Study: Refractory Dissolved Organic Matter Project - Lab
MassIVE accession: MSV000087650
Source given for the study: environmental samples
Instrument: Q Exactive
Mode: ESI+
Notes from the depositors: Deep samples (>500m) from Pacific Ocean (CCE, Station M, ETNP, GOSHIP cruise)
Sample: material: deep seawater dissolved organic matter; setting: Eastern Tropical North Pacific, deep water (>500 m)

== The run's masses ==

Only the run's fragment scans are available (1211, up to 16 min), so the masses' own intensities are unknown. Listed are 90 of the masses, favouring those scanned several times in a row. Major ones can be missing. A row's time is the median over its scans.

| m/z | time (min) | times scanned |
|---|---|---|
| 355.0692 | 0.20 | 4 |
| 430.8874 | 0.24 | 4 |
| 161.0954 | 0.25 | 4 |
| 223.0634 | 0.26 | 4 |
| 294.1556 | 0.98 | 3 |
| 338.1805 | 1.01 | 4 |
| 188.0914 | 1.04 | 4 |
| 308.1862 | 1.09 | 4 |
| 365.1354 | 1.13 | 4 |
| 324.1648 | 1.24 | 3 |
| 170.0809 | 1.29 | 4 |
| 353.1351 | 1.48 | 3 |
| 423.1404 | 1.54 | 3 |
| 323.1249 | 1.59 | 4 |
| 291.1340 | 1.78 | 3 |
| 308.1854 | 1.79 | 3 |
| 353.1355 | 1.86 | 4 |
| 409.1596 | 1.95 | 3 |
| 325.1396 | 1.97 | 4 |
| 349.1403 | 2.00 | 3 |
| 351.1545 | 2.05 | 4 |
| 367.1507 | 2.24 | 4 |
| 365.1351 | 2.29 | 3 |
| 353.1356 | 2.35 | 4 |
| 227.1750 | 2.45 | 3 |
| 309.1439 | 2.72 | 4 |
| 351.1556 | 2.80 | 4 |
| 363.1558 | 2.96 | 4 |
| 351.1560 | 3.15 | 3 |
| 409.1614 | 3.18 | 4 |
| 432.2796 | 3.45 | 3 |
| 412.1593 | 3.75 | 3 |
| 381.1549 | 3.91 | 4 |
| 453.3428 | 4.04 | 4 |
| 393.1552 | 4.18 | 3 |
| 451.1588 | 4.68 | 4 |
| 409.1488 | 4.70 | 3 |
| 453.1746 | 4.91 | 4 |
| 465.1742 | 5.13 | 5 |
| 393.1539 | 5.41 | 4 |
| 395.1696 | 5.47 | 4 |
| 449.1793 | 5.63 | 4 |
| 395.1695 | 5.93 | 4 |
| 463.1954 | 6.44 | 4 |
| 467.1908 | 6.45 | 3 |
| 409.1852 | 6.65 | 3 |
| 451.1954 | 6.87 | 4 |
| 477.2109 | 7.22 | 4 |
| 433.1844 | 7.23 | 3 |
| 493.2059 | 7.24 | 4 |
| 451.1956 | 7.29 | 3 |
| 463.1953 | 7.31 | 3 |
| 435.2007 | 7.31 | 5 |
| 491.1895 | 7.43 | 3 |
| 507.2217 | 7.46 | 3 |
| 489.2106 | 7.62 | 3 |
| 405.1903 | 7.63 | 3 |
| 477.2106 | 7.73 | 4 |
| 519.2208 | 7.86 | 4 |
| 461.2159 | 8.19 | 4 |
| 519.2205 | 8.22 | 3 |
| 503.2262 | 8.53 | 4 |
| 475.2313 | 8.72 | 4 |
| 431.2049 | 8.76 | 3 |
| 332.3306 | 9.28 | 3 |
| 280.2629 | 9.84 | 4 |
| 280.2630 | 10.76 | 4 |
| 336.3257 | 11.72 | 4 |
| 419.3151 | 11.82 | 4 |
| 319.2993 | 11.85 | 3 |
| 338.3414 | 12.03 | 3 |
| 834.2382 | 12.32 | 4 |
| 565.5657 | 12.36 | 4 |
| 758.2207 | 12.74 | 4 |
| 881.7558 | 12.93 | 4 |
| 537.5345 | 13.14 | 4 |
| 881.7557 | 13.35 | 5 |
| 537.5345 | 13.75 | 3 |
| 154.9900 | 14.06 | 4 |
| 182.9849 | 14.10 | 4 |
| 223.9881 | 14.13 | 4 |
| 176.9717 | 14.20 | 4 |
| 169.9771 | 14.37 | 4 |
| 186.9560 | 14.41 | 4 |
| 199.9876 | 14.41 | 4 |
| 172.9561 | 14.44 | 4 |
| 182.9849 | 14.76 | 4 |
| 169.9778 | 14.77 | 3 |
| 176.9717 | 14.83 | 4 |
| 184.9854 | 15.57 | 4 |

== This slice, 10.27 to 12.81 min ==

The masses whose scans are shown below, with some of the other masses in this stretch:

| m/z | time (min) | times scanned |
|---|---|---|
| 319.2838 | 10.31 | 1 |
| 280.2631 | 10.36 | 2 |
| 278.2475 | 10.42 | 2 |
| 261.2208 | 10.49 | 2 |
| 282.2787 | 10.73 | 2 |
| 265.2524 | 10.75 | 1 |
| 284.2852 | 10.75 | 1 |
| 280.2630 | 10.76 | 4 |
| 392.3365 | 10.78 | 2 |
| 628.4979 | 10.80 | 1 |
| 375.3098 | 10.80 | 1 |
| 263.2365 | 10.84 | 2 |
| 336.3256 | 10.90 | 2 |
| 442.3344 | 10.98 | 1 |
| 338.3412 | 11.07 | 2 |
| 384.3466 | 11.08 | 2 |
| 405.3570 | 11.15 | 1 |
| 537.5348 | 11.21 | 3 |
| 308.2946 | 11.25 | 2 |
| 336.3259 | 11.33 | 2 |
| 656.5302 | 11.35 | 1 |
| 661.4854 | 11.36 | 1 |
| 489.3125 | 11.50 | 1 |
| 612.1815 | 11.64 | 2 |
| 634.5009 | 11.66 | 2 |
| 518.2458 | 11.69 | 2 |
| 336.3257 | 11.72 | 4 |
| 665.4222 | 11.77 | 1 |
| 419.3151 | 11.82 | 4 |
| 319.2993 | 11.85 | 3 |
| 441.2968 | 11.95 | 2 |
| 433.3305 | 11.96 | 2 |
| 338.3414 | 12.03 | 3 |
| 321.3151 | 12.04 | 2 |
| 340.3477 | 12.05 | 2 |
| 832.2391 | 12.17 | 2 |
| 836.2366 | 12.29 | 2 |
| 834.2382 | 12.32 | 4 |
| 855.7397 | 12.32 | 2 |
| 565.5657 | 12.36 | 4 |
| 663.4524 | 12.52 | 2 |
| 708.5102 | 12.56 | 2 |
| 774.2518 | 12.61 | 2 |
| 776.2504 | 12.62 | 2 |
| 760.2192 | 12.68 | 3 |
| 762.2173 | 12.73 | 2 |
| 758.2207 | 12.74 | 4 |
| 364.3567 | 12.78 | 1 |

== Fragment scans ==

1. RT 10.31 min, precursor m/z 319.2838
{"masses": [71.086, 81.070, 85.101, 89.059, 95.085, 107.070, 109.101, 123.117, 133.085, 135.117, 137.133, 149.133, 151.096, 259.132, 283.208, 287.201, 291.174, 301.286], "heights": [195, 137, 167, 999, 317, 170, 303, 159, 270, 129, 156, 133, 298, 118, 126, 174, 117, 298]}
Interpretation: C18H39O4+; most likely C18H38O4 as [M+H]+. No structure assigned.
Peaks:
71.086 C5H11+
81.070 C6H9+
85.101 C6H13+
95.085 C7H11+
107.070 C4H11O3+
109.101 C8H13+
123.117 C9H15+
135.117 C10H15+
149.133 C11H17+
151.096 C6H15O4+
Possible structures for C18H38O4 [M+H]+ (probability):
Triethylene Glycol Monododecyl Ether, CCCCCCCCCCCCOCCOCCOCCO: 20%
none of these: 80%

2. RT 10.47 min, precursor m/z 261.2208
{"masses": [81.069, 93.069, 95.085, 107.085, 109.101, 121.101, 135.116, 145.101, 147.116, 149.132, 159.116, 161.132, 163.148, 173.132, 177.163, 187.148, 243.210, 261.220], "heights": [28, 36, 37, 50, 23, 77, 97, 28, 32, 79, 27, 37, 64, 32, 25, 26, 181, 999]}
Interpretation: Ion formula C18H29O+; adduct and structure open.
Peaks:
81.069 C6H9+
93.069 C7H9+
95.085 C7H11+
107.085 C8H11+
109.101 C8H13+
121.101 C9H13+
135.116 C10H15+
145.101 C11H13+
147.116 C11H15+
149.132 C11H17+
159.116 C12H15+
161.132 C12H17+
163.148 C12H19+ (C6H10O lost)
173.132 C13H17+ (C5H12O lost)
177.163 C13H21+ (C5H8O lost)
187.148 C14H19+ (C4H10O lost)
243.210 C18H27+ (H2O lost)
261.220 precursor

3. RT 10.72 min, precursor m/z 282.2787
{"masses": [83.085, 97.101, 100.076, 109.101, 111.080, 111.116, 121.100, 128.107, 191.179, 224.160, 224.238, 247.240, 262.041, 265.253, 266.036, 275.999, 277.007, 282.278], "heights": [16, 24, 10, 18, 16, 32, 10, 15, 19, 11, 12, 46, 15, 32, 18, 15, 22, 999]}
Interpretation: A weak lead: FA 18:1 amide, C18H35NO, [M+H]+.

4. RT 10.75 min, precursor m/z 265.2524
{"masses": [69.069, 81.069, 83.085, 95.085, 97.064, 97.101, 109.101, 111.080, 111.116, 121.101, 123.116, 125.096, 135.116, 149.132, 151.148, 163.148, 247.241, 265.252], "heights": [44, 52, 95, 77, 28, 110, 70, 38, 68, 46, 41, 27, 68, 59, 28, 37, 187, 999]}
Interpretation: Elutes with scan 3, and together they fit one molecule, C18H35NO, as [M+H]+ there and [M+H-NH3]+ here. That would make the ion C18H33O+.
Peaks:
69.069 C5H9+
81.069 C6H9+
83.085 C6H11+
95.085 C7H11+
97.064 C6H9O+
97.101 C7H13+
109.101 C8H13+
111.080 C7H11O+
111.116 C8H15+
121.101 C9H13+
123.116 C9H15+
125.096 C8H13O+
135.116 C10H15+
149.132 C11H17+
151.148 C11H19+
163.148 C12H19+
247.241 C18H31+ (H2O lost)
265.252 precursor

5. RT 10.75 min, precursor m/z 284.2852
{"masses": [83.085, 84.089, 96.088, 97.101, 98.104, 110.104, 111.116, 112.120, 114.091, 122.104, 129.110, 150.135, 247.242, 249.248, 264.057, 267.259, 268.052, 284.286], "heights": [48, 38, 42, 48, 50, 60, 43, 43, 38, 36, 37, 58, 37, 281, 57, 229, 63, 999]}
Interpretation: Losses from the precursor: NH3 to 267.259, H2O + NH3 to 249.248. Low-mass fragments fit 83.085 C6H11+. Formula: undetermined. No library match.

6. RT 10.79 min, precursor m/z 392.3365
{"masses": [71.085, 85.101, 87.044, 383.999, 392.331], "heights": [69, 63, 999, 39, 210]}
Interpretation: [M+NH4]+ of C21H42O5; a weak lead is 2-[2-(2-tridecoxyethoxy)ethoxy]ethyl acetate, CCCCCCCCCCCCCOCCOCCOCCOC(C)=O or something close to it.
Peaks:
71.085 C5H11+
85.101 C6H13+
87.044 C4H7O2+
392.331 precursor

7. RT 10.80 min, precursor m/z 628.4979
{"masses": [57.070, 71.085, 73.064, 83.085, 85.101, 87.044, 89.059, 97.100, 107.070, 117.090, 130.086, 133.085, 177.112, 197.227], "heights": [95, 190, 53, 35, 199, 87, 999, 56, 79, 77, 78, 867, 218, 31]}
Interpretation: Ion formula C32H70NO10+; adduct and structure open.
Peaks:
57.070 C4H9+
71.085 C5H11+
73.064 C4H9O+
85.101 C6H13+
87.044 C4H7O2+
89.059 C4H9O2+
97.100 C7H13+
107.070 C4H11O3+
117.090 C6H13O2+
133.085 C6H13O3+
177.112 C8H17O4+

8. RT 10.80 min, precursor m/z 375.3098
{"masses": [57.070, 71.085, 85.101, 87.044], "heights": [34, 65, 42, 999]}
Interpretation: Elutes with scan 6, and the two masses fit one molecule, C21H42O5, as [M+NH4]+ there and [M+H]+ here. That would make the ion C21H43O5+.
Peaks:
71.085 C5H11+
85.101 C6H13+
87.044 C4H7O2+
Possible structures for C21H42O5 [M+H]+ (probability):
2-[2-(2-tridecoxyethoxy)ethoxy]ethyl acetate, CCCCCCCCCCCCCOCCOCCOCCOC(C)=O: 28%
nonyl 4-[2-(2-butoxyethoxy)ethoxy]butanoate, CCCCCCCCCOC(=O)CCCOCCOCCOCCCC: 3%
none of these: 69%

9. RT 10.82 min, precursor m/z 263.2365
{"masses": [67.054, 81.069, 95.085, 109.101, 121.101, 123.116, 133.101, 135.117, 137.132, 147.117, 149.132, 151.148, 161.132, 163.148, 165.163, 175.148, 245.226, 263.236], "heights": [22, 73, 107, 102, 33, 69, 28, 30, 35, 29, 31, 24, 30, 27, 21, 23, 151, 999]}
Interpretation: Ion formula C18H31O+; adduct and structure open. Likely class: Fatty Acyls.
Peaks:
67.054 C5H7+
81.069 C6H9+
95.085 C7H11+
109.101 C8H13+
121.101 C9H13+
123.116 C9H15+
133.101 C10H13+
135.117 C10H15+
137.132 C10H17+
147.117 C11H15+
149.132 C11H17+
151.148 C11H19+
161.132 C12H17+
163.148 C12H19+
165.163 C12H21+ (C6H10O lost)
175.148 C13H19+ (C5H12O lost)
245.226 C18H29+ (H2O lost)
263.236 precursor

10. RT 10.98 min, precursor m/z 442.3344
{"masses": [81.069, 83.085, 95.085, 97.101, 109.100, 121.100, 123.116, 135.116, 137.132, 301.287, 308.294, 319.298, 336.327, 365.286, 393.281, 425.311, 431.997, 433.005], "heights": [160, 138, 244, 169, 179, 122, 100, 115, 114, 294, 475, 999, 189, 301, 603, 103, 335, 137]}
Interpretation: Ion formula probably C25H48NO3S+.
Peaks:
81.069 C6H9+
83.085 C6H11+
95.085 C7H11+
97.101 C7H13+
109.100 C8H13+
121.100 C9H13+
123.116 C9H15+
135.116 C10H15+
137.132 C10H17+
301.287 C22H37+
308.294 C20H38NO+
319.298 C22H39O+
365.286 C23H41OS+ (C2H7NO2 lost)
393.281 C24H41O2S+

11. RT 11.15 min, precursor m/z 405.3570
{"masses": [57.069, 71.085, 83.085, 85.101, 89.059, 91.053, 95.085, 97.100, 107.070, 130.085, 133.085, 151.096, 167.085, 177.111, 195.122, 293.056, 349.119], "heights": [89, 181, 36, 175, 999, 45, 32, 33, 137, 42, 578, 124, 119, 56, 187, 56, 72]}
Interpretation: C23H49O5+; most likely C23H48O5 as [M+H]+. No structure assigned.
Peaks:
57.069 C4H9+
71.085 C5H11+
85.101 C6H13+
91.053 C7H7+
107.070 C4H11O3+
151.096 C6H15O4+
195.122 C8H19O5+

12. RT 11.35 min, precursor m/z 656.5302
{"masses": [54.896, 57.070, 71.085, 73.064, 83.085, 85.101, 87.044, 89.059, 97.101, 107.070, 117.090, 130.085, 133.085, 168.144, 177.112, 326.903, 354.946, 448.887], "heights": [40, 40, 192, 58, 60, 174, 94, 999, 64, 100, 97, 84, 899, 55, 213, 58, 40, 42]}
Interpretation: [M+NH4]+ of C34H70O10; a weak lead is CCCCCCCCCCCCCCCCOCCOCCOCCOCCOCCOCCOCCOCCOCCO or something close to it.
Peaks:
71.085 C5H11+
73.064 C4H9O+
83.085 C6H11+
85.101 C6H13+
87.044 C4H7O2+
97.101 C7H13+
107.070 C4H11O3+
117.090 C6H13O2+

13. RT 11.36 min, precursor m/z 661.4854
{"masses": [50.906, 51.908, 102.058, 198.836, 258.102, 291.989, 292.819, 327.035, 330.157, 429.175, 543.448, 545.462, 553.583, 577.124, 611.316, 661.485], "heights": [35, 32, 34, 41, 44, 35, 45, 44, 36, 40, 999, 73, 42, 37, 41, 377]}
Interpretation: Elutes with scan 12, and the two masses fit one molecule, C34H70O10, as [M+NH4]+ there and [M+Na]+ here. That would make the ion C34H70NaO10+.

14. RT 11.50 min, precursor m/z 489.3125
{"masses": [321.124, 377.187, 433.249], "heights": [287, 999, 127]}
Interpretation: C29H46O4P+; most likely C29H45O4P as [M+H]+. No structure assigned.
Peaks:
321.124 C17H22O4P+
377.187 C21H30O4P+
433.249 C25H38O4P+ (C4H8 lost)
Possible structures for C29H45O4P [M+H]+ (probability):
bis(2,4-ditert-butylphenyl) methyl phosphate, COP(=O)(Oc1ccc(C(C)(C)C)cc1C(C)(C)C)Oc1ccc(C(C)(C)C)cc1C(C)(C)C: 37%
none of these: 63%

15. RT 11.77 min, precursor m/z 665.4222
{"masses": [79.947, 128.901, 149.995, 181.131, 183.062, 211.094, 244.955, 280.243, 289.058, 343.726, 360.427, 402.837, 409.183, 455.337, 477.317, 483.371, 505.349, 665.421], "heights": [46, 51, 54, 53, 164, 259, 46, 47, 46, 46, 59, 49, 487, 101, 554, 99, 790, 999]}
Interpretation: C35H62NaO10+; most likely C35H62O10 as [M+Na]+. No structure assigned.
Peaks:
183.062 C7H12NaO4+
409.183 C19H30NaO8+
477.317 C26H46NaO6+
505.349 C28H50NaO6+
665.421 precursor

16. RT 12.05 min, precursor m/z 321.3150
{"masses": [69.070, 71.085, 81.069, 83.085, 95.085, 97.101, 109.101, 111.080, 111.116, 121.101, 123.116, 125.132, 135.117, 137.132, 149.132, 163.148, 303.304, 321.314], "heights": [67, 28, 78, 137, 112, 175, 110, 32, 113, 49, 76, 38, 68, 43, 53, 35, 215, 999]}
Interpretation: Ion formula C22H41O+; adduct and structure open. Likely class: Fatty Acyls.
Peaks:
69.070 C5H9+
71.085 C5H11+
81.069 C6H9+
83.085 C6H11+
95.085 C7H11+
97.101 C7H13+
109.101 C8H13+
111.080 C7H11O+
111.116 C8H15+
121.101 C9H13+
123.116 C9H15+
125.132 C9H17+
135.117 C10H15+
137.132 C10H17+
149.132 C11H17+
163.148 C12H19+
303.304 C22H39+ (H2O lost)
321.314 precursor

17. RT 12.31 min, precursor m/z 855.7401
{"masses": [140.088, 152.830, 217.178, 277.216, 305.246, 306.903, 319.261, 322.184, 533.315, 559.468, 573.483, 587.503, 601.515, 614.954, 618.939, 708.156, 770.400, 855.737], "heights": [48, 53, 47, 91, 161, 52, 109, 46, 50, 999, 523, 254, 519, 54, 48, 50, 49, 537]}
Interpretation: Ion formula probably C53H100NaO6+.
Peaks:
217.178 C12H25O3+
277.216 C18H29O2+
305.246 C20H33O2+
559.468 C34H64NaO4+
573.483 C35H66NaO4+
587.503 C38H67O4+
601.515 C37H70NaO4+
855.737 precursor

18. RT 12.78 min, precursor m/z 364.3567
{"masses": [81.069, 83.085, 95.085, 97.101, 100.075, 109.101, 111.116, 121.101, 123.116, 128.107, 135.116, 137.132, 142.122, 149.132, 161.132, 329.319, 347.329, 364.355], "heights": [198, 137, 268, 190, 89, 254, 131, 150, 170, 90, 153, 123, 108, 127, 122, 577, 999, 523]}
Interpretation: A weak lead: FA 24:2 amide, C24H45NO, [M+H]+.
Peaks:
81.069 C6H9+
83.085 C6H11+
95.085 C7H11+
97.101 C7H13+
100.075 C5H10NO+
109.101 C8H13+
111.116 C8H15+
121.101 C9H13+
123.116 C9H15+
128.107 C7H14NO+
135.116 C10H15+
137.132 C10H17+
142.122 C8H16NO+
149.132 C11H17+
161.132 C12H17+
329.319 C24H41+ (H2O + NH3 lost)
347.329 C24H43O+ (NH3 lost)
364.355 precursor

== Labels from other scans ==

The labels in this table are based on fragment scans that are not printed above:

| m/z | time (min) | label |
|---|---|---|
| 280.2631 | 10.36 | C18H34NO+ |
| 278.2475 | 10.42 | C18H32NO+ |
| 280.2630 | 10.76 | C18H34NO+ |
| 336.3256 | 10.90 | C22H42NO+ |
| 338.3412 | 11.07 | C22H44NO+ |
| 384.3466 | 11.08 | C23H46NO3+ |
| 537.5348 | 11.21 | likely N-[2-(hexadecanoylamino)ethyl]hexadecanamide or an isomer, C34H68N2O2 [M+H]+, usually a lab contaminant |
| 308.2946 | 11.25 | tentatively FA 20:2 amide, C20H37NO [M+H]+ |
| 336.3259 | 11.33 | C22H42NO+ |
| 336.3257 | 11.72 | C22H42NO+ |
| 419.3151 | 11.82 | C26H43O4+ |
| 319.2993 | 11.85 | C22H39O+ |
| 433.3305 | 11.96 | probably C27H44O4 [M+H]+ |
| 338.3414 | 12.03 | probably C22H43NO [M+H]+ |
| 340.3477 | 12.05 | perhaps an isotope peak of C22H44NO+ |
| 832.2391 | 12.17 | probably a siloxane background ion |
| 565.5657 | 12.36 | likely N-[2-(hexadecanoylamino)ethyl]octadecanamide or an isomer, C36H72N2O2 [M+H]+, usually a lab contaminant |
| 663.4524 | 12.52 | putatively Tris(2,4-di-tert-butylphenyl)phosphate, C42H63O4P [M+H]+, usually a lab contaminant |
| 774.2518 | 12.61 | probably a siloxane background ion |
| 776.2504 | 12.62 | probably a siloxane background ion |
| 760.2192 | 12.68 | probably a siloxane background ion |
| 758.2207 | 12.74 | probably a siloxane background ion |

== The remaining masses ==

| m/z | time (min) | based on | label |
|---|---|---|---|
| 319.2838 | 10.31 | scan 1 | probably C18H38O4 [M+H]+ |
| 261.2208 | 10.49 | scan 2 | C18H29O+ |
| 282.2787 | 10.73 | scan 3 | tentatively FA 18:1 amide, C18H35NO [M+H]+, usually a lab contaminant |
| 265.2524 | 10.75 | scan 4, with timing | probably [M+H-NH3]+ of the molecule that gives 282.2787 (tentatively FA 18:1 amide), usually a lab contaminant |
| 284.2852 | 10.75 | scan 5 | unassigned |
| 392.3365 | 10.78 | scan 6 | tentatively 2-[2-(2-tridecoxyethoxy)ethoxy]ethyl acetate or an isomer, C21H42O5 [M+NH4]+, usually a lab contaminant |
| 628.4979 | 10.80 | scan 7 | C32H70NO10+ |
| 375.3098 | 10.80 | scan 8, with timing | probably [M+H]+ of the molecule that gives 392.3365 (tentatively 2-[2-(2-tridecoxyethoxy)ethoxy]ethyl acetate or an isomer), usually a lab contaminant |
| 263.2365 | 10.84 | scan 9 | C18H31O+ |
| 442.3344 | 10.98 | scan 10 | tentatively C25H48NO3S+ |
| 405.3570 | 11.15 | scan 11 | probably C23H48O5 [M+H]+ |
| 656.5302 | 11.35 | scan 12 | tentatively CCCCCCCCCCCCCCCCOCCOCCOCCOCCOCCOCCOCCOCCOCCO or an isomer, C34H70O10 [M+NH4]+, usually a lab contaminant |
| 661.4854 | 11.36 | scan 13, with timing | probably [M+Na]+ of the molecule that gives 656.5302 (tentatively CCCCCCCCCCCCCCCCOCCOCCOCCOCCOCCOCCOCCOCCOCCO or an isomer), usually a lab contaminant |
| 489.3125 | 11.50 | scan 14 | probably C29H45O4P [M+H]+ |
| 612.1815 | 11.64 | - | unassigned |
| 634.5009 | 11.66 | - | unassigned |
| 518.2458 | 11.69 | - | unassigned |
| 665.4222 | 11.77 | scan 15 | probably C35H62O10 [M+Na]+ |
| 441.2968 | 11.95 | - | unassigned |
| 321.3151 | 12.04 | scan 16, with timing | probably [M+H-NH3]+ of the molecule that gives 338.3414 (C22H43NO) |
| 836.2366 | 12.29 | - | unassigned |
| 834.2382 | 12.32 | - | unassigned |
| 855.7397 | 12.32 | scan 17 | tentatively C53H100NaO6+ |
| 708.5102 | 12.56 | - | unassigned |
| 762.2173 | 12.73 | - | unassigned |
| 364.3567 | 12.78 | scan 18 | tentatively FA 24:2 amide, C24H45NO [M+H]+, usually a lab contaminant |

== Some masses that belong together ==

- At 10.73 min, 2 masses probably come from one molecule, tentatively FA 18:1 amide (C18H35NO), usually a lab contaminant: 282.2787 [M+H]+ and 265.2524 [M+H-NH3]+.
- At 10.78 min, 2 masses probably come from one molecule, tentatively 2-[2-(2-tridecoxyethoxy)ethoxy]ethyl acetate or an isomer (C21H42O5), usually a lab contaminant: 392.3365 [M+NH4]+ and 375.3098 [M+H]+.
- At 11.35 min, 2 masses probably come from one molecule, tentatively CCCCCCCCCCCCCCCCOCCOCCOCCOCCOCCOCCOCCOCCOCCO or an isomer (C34H70O10), usually a lab contaminant: 656.5302 [M+NH4]+ and 661.4854 [M+Na]+.
- At 12.03 min, 2 masses probably come from one molecule, C22H43NO: 338.3414 [M+H]+ and 321.3151 [M+H-NH3]+.